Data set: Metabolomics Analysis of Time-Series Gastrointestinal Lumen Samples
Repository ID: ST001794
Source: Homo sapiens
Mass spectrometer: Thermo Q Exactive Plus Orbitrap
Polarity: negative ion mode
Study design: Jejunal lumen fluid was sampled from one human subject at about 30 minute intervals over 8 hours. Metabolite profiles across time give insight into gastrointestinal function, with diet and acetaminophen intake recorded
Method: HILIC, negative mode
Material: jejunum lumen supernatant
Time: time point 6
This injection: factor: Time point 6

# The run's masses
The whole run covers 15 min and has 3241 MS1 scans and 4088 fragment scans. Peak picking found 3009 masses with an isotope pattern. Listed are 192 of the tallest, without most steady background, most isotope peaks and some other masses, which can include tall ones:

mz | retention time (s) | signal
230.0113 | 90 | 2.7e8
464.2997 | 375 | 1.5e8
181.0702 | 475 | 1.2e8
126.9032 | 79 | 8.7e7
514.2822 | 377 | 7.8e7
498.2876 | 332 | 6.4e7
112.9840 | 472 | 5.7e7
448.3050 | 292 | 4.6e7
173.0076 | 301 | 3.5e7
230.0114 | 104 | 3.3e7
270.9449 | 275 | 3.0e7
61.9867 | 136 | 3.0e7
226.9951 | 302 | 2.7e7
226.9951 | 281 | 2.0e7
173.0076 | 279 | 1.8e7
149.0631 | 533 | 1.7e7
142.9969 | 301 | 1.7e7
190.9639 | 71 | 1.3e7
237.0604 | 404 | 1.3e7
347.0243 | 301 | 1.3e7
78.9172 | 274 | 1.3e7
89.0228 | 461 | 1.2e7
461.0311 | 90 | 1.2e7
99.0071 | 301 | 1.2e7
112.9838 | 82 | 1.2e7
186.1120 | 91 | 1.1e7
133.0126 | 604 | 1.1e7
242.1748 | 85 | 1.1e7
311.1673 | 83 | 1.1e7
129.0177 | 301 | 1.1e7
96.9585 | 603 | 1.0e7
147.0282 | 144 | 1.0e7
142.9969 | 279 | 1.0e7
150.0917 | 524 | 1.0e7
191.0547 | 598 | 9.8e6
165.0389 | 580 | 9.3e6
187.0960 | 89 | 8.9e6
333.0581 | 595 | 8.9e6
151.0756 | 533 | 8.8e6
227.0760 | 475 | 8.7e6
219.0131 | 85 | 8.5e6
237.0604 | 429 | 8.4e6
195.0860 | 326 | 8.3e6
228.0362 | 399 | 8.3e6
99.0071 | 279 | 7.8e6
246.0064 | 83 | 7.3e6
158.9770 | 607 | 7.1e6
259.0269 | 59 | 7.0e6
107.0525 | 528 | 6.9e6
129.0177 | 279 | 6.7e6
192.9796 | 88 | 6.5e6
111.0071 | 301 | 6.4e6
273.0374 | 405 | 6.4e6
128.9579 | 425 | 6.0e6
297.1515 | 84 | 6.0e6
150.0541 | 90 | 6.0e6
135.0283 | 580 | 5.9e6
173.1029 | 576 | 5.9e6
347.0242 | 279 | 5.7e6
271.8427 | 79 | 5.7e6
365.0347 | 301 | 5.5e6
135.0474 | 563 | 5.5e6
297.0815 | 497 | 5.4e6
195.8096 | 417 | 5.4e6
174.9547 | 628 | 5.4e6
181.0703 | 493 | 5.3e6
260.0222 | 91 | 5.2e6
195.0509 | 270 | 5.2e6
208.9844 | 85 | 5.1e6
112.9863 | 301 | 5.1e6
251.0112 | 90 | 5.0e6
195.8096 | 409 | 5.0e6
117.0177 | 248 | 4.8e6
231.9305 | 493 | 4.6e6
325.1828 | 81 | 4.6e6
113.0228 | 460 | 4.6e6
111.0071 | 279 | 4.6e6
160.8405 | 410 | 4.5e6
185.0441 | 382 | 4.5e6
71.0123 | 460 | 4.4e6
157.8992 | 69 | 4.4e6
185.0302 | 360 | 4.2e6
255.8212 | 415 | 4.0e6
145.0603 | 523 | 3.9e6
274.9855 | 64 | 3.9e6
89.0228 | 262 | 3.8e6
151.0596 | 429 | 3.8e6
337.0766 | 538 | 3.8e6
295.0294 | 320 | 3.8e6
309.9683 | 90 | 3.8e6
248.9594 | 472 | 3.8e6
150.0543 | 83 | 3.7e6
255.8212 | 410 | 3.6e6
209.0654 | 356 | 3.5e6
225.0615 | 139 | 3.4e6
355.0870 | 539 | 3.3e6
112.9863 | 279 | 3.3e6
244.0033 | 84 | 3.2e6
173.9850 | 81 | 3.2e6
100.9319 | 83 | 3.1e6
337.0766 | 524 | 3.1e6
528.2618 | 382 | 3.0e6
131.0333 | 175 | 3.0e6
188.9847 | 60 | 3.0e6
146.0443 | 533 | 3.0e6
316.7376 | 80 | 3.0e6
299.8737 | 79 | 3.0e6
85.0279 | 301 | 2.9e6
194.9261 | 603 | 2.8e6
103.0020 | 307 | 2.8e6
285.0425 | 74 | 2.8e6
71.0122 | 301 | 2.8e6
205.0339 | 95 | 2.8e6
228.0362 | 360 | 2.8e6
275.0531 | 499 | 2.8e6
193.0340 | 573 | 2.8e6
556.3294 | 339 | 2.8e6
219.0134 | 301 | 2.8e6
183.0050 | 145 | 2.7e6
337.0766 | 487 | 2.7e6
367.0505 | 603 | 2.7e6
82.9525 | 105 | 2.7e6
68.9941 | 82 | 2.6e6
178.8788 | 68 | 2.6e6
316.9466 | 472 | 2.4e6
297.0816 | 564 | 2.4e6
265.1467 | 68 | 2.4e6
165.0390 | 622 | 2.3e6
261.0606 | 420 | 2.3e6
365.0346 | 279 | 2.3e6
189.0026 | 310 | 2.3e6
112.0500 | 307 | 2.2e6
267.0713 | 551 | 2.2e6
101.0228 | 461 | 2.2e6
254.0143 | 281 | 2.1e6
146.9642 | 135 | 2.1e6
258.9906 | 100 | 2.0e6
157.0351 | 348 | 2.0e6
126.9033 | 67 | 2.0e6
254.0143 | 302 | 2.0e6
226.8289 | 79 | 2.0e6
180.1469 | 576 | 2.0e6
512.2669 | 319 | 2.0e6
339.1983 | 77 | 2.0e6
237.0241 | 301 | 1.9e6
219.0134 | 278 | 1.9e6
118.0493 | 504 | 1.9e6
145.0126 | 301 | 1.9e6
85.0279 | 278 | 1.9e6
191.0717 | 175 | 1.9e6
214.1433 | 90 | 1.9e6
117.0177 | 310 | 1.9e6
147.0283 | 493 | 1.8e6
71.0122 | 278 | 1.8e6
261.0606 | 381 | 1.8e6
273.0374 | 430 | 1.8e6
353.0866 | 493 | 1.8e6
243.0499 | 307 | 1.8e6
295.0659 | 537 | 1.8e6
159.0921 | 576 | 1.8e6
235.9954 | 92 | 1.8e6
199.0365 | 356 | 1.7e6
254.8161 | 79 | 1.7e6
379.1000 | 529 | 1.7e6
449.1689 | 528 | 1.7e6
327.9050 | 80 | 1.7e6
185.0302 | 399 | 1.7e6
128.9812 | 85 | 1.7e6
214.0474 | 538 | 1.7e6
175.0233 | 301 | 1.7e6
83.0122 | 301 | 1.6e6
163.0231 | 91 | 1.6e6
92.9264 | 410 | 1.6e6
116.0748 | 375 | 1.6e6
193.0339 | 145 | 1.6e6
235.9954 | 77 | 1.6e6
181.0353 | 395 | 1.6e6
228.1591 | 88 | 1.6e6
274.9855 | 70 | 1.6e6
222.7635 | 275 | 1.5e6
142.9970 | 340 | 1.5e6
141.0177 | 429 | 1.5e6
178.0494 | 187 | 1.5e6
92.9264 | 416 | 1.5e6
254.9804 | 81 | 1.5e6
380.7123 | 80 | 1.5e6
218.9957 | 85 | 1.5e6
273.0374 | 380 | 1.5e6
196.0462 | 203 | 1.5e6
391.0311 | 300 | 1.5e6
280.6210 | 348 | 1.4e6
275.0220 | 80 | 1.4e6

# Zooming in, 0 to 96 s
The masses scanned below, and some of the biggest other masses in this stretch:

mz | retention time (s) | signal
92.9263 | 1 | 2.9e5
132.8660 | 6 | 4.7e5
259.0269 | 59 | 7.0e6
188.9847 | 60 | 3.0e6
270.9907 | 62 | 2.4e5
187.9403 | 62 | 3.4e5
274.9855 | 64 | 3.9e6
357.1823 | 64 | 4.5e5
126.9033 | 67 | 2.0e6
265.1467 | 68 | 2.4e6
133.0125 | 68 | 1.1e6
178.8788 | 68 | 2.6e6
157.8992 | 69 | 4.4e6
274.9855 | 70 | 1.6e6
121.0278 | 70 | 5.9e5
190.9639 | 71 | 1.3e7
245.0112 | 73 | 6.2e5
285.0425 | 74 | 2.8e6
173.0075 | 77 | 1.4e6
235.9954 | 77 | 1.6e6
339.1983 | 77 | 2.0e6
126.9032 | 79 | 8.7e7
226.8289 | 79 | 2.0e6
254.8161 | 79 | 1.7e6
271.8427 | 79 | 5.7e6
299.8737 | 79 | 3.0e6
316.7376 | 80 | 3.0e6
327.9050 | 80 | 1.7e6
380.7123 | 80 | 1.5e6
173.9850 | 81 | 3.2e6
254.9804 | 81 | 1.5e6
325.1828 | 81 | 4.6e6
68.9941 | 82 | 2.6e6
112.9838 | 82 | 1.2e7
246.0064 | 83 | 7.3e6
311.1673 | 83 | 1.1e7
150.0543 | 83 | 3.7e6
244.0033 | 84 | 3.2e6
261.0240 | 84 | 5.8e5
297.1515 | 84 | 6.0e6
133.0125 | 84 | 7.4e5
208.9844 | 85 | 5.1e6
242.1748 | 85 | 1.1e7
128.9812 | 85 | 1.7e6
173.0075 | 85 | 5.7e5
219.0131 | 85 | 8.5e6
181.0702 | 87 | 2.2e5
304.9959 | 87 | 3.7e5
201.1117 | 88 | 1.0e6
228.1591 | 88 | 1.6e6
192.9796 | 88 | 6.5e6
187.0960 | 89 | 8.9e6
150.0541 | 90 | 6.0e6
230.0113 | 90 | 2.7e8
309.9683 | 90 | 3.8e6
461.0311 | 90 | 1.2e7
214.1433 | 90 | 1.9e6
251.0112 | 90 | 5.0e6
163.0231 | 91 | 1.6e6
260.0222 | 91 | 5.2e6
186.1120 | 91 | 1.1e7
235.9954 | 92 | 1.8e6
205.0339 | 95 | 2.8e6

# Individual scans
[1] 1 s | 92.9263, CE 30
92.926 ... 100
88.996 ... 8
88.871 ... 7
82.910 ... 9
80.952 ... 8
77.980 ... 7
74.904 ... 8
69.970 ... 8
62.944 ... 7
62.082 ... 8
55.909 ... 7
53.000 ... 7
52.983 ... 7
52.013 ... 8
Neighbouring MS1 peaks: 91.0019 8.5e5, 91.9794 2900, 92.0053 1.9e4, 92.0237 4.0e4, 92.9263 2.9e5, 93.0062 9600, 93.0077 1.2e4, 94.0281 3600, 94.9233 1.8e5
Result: Likely inorganic or metal-containing ion.

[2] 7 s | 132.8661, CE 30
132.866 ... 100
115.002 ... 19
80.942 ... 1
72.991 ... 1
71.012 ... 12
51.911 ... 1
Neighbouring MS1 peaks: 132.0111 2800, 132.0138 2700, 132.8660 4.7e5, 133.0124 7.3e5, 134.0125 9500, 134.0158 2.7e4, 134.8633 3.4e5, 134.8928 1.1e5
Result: No annotation. The spectrum may be mixed.

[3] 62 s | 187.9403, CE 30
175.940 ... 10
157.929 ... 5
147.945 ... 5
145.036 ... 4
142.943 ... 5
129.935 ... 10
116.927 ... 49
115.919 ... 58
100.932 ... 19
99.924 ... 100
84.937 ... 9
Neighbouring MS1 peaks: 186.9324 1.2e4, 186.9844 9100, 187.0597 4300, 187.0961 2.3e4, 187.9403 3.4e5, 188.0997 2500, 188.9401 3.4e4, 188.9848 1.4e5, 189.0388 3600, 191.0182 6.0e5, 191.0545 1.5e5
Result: Likely inorganic or metal-containing ion.

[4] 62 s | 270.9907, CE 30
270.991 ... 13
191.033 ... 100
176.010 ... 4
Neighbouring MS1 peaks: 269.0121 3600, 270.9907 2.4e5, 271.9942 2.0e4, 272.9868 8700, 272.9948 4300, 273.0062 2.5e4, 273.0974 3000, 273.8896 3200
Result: Tentative composition C10H7O7S-.
Possible structures for C10H8O7S [M-H]- (probability): 0.24 7-hydroxy-6-methoxy-2-oxochromene-8-sulfonic acid, COc1cc2ccc(=O)oc2c(S(=O)(=O)O)c1O; 0.76 something else
Peak formulas, by exact mass: 270.991 C10H7O7S- precursor; 191.033 C10H7O4- loss of SO3

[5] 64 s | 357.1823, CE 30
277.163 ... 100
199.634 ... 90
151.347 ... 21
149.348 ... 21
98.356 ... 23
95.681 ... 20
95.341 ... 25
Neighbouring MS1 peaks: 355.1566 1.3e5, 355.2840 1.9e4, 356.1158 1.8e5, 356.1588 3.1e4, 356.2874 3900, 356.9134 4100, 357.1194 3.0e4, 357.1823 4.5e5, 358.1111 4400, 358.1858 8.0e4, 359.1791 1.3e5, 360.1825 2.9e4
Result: Tentative composition C16H34ClO4S-. This ion alone may not settle the call.

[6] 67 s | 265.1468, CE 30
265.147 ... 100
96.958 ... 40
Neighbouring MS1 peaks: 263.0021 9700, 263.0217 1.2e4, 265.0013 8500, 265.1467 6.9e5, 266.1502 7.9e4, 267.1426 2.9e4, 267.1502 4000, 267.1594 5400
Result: [M-H]- of C12H26O4S; a weak lead is Dodecyl sulfate, CCCCCCCCCCCCOS(=O)(=O)O or something close to it. Class: Organic sulfuric acids and derivatives. A better scan would help confirm this.
Peak formulas, by exact mass: 265.147 C12H25O4S- precursor; 96.958 HO4S-

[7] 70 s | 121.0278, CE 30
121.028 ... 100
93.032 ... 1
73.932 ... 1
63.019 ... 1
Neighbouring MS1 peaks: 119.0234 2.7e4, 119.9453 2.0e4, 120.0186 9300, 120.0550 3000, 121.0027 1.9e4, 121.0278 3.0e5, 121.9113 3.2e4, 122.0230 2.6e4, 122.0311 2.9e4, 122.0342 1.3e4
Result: Tentative composition C7H5O2-.

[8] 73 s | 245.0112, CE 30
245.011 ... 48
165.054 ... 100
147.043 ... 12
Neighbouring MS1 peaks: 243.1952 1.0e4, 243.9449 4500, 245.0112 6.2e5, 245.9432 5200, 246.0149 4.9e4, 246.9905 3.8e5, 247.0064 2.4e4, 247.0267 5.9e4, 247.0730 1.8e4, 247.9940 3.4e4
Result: C9H9O6S-; most likely C9H10O6S as [M-H]-. No structure assigned. Class: Organic sulfuric acids and derivatives.
Peak formulas, by exact mass: 245.011 C9H9O6S- precursor; 165.054 C9H9O3- loss of SO3; 147.043 C9H7O2- loss of H2O4S

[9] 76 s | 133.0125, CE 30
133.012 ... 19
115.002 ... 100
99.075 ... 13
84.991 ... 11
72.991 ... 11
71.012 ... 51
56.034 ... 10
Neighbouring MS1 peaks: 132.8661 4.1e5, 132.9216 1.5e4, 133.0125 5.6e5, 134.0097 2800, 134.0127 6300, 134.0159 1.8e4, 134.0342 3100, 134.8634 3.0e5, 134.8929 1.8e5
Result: The ion is C4H5O5-.
Peak formulas, by exact mass: 133.012 C4H5O5- precursor; 115.002 C4H3O4- loss of H2O; 84.991 C3HO3- loss of CH4O2; 72.991 C2HO3- loss of C2H4O2; 71.012 C3H3O2- loss of CH2O3

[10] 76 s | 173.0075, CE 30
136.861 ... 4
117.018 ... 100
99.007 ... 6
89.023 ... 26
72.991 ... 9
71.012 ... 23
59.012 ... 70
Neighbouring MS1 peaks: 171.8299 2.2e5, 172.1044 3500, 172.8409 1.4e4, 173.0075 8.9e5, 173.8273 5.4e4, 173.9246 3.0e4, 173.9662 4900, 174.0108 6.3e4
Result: C6H5O6-; most likely C6H6O6 as [M-H]-. No structure assigned. A better scan would help confirm this.
Peak formulas, by exact mass: 117.018 C4H5O4- loss of C2O2; 99.007 C4H3O3- loss of C2H2O3; 89.023 C3H5O3- loss of C3O3; 72.991 C2HO3-; 71.012 C3H3O2-; 59.012 C2H3O2-

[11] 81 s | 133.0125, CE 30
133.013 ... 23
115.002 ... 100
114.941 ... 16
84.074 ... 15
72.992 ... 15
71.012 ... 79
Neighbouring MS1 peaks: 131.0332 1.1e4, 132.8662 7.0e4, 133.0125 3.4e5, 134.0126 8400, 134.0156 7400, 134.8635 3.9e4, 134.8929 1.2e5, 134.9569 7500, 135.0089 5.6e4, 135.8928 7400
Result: The ion is C4H5O5-.
Peak formulas, by exact mass: 133.013 C4H5O5- precursor; 115.002 C4H3O4- loss of H2O; 72.992 C2HO3- loss of C2H4O2; 71.012 C3H3O2- loss of CH2O3

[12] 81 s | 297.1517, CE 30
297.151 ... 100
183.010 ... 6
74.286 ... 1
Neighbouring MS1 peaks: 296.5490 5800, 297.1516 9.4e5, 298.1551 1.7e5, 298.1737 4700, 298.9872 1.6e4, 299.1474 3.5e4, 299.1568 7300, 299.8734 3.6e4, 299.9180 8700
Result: C16H25O3S-; most likely C16H26O3S as [M-H]-. No structure assigned. Class: Benzene and substituted derivatives. A better scan would help confirm this.
Possible structures for C16H26O3S [M-H]- (probability): 0.17 4-decan-3-ylbenzenesulfonic acid, CCCCCCCC(CC)c1ccc(S(=O)(=O)O)cc1; 0.06 4-decan-2-ylbenzenesulfonic acid, CCCCCCCCC(C)c1ccc(S(=O)(=O)O)cc1; 0.04 4-decylbenzenesulfonic acid, CCCCCCCCCCc1ccc(S(=O)(=O)O)cc1; 0.04 4-decan-5-ylbenzenesulfonic acid, CCCCCC(CCCC)c1ccc(S(=O)(=O)O)cc1; 0.03 C10-LAS, CCCCCCC(CCC)c1ccc(S(=O)(=O)O)cc1; 0.66 something else
Peak formulas, by exact mass: 297.151 C16H25O3S- precursor; 183.010 C8H7O3S-

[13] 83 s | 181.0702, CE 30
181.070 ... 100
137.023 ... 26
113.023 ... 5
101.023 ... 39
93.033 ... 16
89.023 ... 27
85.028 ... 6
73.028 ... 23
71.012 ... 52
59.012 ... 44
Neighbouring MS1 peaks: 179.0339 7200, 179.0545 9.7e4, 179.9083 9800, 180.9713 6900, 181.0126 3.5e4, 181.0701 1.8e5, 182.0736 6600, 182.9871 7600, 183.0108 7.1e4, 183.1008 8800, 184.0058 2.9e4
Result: Tentative: Mannitol (C6H14O6, [M-H]-), OCC(O)C(O)C(O)C(O)CO, or a close isomer. Belongs to Organic oxygen compounds > Organooxygen compounds.
Peak formulas, by exact mass: 181.070 C6H13O6- precursor; 101.023 C4H5O3-; 89.023 C3H5O3- loss of C3H8O3; 73.028 C3H5O2-; 71.012 C3H3O2-; 59.012 C2H3O2-

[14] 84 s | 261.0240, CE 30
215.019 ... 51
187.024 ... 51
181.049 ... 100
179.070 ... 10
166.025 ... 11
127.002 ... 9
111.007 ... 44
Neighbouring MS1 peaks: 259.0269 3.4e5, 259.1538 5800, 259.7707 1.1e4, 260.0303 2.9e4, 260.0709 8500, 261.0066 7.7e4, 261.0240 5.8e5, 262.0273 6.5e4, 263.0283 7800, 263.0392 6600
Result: The ion is C9H9O9-. This ion alone may not settle the call.
Peak formulas, by exact mass: 215.019 C8H7O7- loss of CH2O2; 187.024 C7H7O6- loss of C2H2O3; 127.002 C5H3O4-; 111.007 C5H3O3-

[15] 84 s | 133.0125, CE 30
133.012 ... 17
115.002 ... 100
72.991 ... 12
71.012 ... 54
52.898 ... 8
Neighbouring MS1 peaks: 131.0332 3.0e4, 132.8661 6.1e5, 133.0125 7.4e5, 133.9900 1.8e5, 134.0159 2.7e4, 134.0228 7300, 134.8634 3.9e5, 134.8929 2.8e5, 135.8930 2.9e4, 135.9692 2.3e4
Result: The ion is C4H5O5-.
Peak formulas, by exact mass: 133.012 C4H5O5- precursor; 115.002 C4H3O4- loss of H2O; 72.991 C2HO3- loss of C2H4O2; 71.012 C3H3O2- loss of CH2O3

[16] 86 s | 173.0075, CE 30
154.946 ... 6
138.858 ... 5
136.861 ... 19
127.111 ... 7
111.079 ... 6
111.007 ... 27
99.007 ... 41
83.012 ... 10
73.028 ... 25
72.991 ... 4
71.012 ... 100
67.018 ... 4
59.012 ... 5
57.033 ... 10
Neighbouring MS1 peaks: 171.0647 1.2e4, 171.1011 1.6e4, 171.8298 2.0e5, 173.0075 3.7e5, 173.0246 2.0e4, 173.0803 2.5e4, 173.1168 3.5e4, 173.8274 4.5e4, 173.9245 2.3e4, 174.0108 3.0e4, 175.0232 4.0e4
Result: C6H5O6-; most likely C6H6O6 as [M-H]-. No structure assigned.
Peak formulas, by exact mass: 111.007 C5H3O3- loss of CH2O3; 99.007 C4H3O3- loss of C2H2O3; 83.012 C4H3O2- loss of C2H2O4; 73.028 C3H5O2- loss of C3O4; 71.012 C3H3O2-; 67.018 C4H3O-; 59.012 C2H3O2-; 57.033 C3H5O-

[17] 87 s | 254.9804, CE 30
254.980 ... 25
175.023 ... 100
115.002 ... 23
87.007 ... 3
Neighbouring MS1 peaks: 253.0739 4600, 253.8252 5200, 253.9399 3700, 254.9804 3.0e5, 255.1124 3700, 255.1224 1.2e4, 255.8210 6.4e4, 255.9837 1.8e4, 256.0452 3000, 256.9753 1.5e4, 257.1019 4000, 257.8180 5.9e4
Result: C6H7O9S-; most likely C6H8O9S as [M-H]-. No structure assigned.
Possible structures for C6H8O9S [M-H]- (probability): 0.24 ascorbic acid 2-sulfate, O=C1OC(C(O)CO)C(O)=C1OS(=O)(=O)O; 0.08 Ascorbic acid 3-sulfate, O=C1OC(C(O)CO)C(OS(=O)(=O)O)=C1O; 0.68 something else
Peak formulas, by exact mass: 254.980 C6H7O9S- precursor; 175.023 C6H7O6- loss of SO3; 115.002 C4H3O4-

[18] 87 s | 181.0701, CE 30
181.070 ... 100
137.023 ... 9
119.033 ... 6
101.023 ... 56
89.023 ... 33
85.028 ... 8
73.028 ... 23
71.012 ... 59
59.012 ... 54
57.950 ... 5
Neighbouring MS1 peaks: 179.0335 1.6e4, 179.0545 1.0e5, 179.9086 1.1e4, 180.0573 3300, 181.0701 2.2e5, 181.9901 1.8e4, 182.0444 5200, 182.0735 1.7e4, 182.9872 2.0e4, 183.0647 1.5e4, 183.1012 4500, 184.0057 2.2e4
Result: C6H14O6, [M-H]-: Mannitol or an isomer (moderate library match). OCC(O)C(O)C(O)C(O)CO. Compound class: Organooxygen compounds.
Peak formulas, by exact mass: 181.070 C6H13O6- precursor; 119.033 C4H7O4- loss of C2H6O2; 101.023 C4H5O3-; 89.023 C3H5O3- loss of C3H8O3; 85.028 C4H5O2-; 73.028 C3H5O2-; 71.012 C3H3O2-; 59.012 C2H3O2-

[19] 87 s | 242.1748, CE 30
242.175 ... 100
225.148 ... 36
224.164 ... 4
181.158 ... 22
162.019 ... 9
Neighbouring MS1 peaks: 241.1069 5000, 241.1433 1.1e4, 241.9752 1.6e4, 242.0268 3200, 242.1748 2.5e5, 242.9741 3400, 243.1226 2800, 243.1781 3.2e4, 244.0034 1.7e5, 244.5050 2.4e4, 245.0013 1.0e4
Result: C13H24NO3-; most likely C13H25NO3 as [M-H]-. No structure assigned. Class: Fatty Acyls.
Possible structures for C13H25NO3 [M-H]- (probability): 0.17 13-amino-13-oxotridecanoic acid, NC(=O)CCCCCCCCCCCC(=O)O (in silico); 0.83 something else
Peak formulas, by exact mass: 242.175 C13H24NO3- precursor; 225.148 C13H21O3- loss of NH3; 224.164 C13H22NO2- loss of H2O; 181.158 C12H21O- loss of CH3NO2

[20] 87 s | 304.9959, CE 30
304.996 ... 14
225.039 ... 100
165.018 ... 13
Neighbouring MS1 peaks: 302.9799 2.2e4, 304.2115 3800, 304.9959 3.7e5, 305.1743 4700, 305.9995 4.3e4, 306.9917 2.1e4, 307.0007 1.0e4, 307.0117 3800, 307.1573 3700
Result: C10H9O9S-; most likely C10H10O9S as [M-H]-. No structure assigned.
Peak formulas, by exact mass: 304.996 C10H9O9S- precursor; 225.039 C10H9O6- loss of SO3; 165.018 C8H5O4-

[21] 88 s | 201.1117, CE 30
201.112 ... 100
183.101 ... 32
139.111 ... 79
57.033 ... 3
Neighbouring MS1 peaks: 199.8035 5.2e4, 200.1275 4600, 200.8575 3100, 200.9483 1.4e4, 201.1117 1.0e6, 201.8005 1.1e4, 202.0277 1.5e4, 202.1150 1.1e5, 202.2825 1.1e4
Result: [M-H]- of C10H18O4, probably Sebacic acid, O=C(O)CCCCCCCCC(=O)O. Class: Fatty Acyls.
Possible structures for C10H18O4 [M-H]- (probability): 0.82 Sebacic acid, O=C(O)CCCCCCCCC(=O)O; 0.18 something else
Peak formulas, by exact mass: 201.112 C10H17O4- precursor; 183.101 C10H15O3- loss of H2O; 139.111 C9H15O- loss of CH2O3

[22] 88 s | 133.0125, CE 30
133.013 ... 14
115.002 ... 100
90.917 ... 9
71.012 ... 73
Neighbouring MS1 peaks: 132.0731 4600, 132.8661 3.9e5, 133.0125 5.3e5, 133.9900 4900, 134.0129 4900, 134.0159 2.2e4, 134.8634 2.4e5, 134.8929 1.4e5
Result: The ion is C4H5O5-.
Peak formulas, by exact mass: 133.013 C4H5O5- precursor; 115.002 C4H3O4- loss of H2O; 71.012 C3H3O2- loss of CH2O3

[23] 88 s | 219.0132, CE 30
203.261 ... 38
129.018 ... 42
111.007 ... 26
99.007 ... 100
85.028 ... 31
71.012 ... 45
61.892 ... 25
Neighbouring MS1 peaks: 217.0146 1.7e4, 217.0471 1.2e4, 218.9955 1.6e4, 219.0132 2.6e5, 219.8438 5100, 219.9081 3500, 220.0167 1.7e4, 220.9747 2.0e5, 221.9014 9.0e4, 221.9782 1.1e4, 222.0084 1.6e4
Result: The ion is C7H7O8-.
Peak formulas, by exact mass: 129.018 C5H5O4- loss of C2H2O4; 111.007 C5H3O3-; 99.007 C4H3O3-; 85.028 C4H5O2-; 71.012 C3H3O2-

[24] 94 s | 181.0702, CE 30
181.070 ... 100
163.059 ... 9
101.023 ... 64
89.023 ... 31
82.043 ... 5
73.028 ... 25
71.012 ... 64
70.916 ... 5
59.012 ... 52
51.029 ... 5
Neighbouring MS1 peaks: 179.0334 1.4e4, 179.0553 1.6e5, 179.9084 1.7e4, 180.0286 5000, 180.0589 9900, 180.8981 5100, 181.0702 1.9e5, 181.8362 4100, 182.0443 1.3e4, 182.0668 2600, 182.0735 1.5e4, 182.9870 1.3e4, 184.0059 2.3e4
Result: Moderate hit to Mannitol, OCC(O)C(O)C(O)C(O)CO; C6H14O6 as [M-H]-. The formula is firmer than the structure. Belongs to Organic oxygen compounds / Organooxygen compounds.
Peak formulas, by exact mass: 181.070 C6H13O6- precursor; 101.023 C4H5O3-; 89.023 C3H5O3- loss of C3H8O3; 73.028 C3H5O2-; 71.012 C3H3O2-; 59.012 C2H3O2-

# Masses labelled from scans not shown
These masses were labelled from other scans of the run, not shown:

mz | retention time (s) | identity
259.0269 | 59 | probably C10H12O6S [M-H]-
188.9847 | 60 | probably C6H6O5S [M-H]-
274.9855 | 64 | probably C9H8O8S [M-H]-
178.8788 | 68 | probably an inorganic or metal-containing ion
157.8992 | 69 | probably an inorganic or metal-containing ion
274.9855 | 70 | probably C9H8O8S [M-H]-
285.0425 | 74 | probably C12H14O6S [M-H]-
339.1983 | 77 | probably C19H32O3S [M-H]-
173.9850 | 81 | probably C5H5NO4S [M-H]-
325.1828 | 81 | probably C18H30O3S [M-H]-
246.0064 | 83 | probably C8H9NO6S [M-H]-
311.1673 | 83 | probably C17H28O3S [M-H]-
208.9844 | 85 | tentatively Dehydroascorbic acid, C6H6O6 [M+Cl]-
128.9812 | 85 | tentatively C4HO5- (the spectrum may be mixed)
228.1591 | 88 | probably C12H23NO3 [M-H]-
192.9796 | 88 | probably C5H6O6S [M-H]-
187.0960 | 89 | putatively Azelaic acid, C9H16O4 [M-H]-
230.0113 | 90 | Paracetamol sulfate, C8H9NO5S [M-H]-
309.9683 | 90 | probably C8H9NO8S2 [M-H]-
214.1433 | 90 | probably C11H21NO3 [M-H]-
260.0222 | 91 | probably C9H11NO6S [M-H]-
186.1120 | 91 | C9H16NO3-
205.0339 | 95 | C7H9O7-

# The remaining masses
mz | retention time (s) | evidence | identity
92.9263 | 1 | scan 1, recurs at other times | probably an inorganic or metal-containing ion (perhaps background, or a peak's tail)
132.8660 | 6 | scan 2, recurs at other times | not assigned (perhaps background, or a peak's tail)
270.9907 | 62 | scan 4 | tentatively C10H7O7S-
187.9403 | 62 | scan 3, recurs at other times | probably an inorganic or metal-containing ion (perhaps background, or a peak's tail)
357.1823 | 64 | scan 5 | tentatively C16H34ClO4S-
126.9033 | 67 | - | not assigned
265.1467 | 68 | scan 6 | tentatively Dodecyl sulfate or an isomer, C12H26O4S [M-H]-, usually a lab contaminant
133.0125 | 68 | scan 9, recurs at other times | C4H5O5- (perhaps background, or a peak's tail)
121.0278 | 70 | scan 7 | tentatively C7H5O2-
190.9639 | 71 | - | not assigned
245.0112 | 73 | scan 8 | probably C9H10O6S [M-H]-
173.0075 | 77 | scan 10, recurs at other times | probably C6H6O6 [M-H]- (perhaps background, or a peak's tail)
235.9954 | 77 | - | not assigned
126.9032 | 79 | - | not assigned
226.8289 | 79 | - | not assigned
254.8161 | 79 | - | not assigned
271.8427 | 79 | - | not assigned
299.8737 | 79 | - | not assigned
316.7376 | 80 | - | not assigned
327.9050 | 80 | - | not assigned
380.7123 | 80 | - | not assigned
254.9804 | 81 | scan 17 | probably C6H8O9S [M-H]-
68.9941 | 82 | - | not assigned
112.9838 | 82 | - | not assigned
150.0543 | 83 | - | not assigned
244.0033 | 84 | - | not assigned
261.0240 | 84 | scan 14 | probably C9H9O9-
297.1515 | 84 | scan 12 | probably C16H26O3S [M-H]-
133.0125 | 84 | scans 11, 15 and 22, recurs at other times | C4H5O5- (perhaps background, or a peak's tail)
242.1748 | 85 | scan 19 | probably C13H25NO3 [M-H]-
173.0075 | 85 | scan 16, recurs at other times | probably C6H6O6 [M-H]- (perhaps background, or a peak's tail)
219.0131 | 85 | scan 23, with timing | probably [M+HCOO]- of the molecule that gives 208.9844 (tentatively Dehydroascorbic acid)
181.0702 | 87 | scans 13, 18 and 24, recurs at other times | tentatively Mannitol or an isomer, C6H14O6 [M-H]- (perhaps background, or a peak's tail)
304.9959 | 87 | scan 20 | probably C10H10O9S [M-H]-
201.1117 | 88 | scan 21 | likely Sebacic acid, C10H18O4 [M-H]-
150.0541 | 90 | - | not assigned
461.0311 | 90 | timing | probably [2M-H]- of the molecule that gives 230.0113 (Paracetamol sulfate)
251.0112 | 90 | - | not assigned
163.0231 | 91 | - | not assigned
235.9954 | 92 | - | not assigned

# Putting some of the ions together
- At 85 s, 2 masses probably come from one molecule, tentatively Dehydroascorbic acid (C6H6O6): 208.9844 [M+Cl]- and 219.0131 [M+HCOO]-.
- At 90 s, 2 masses probably come from one molecule, Paracetamol sulfate (C8H9NO5S): 230.0113 [M-H]- and 461.0311 [2M-H]-.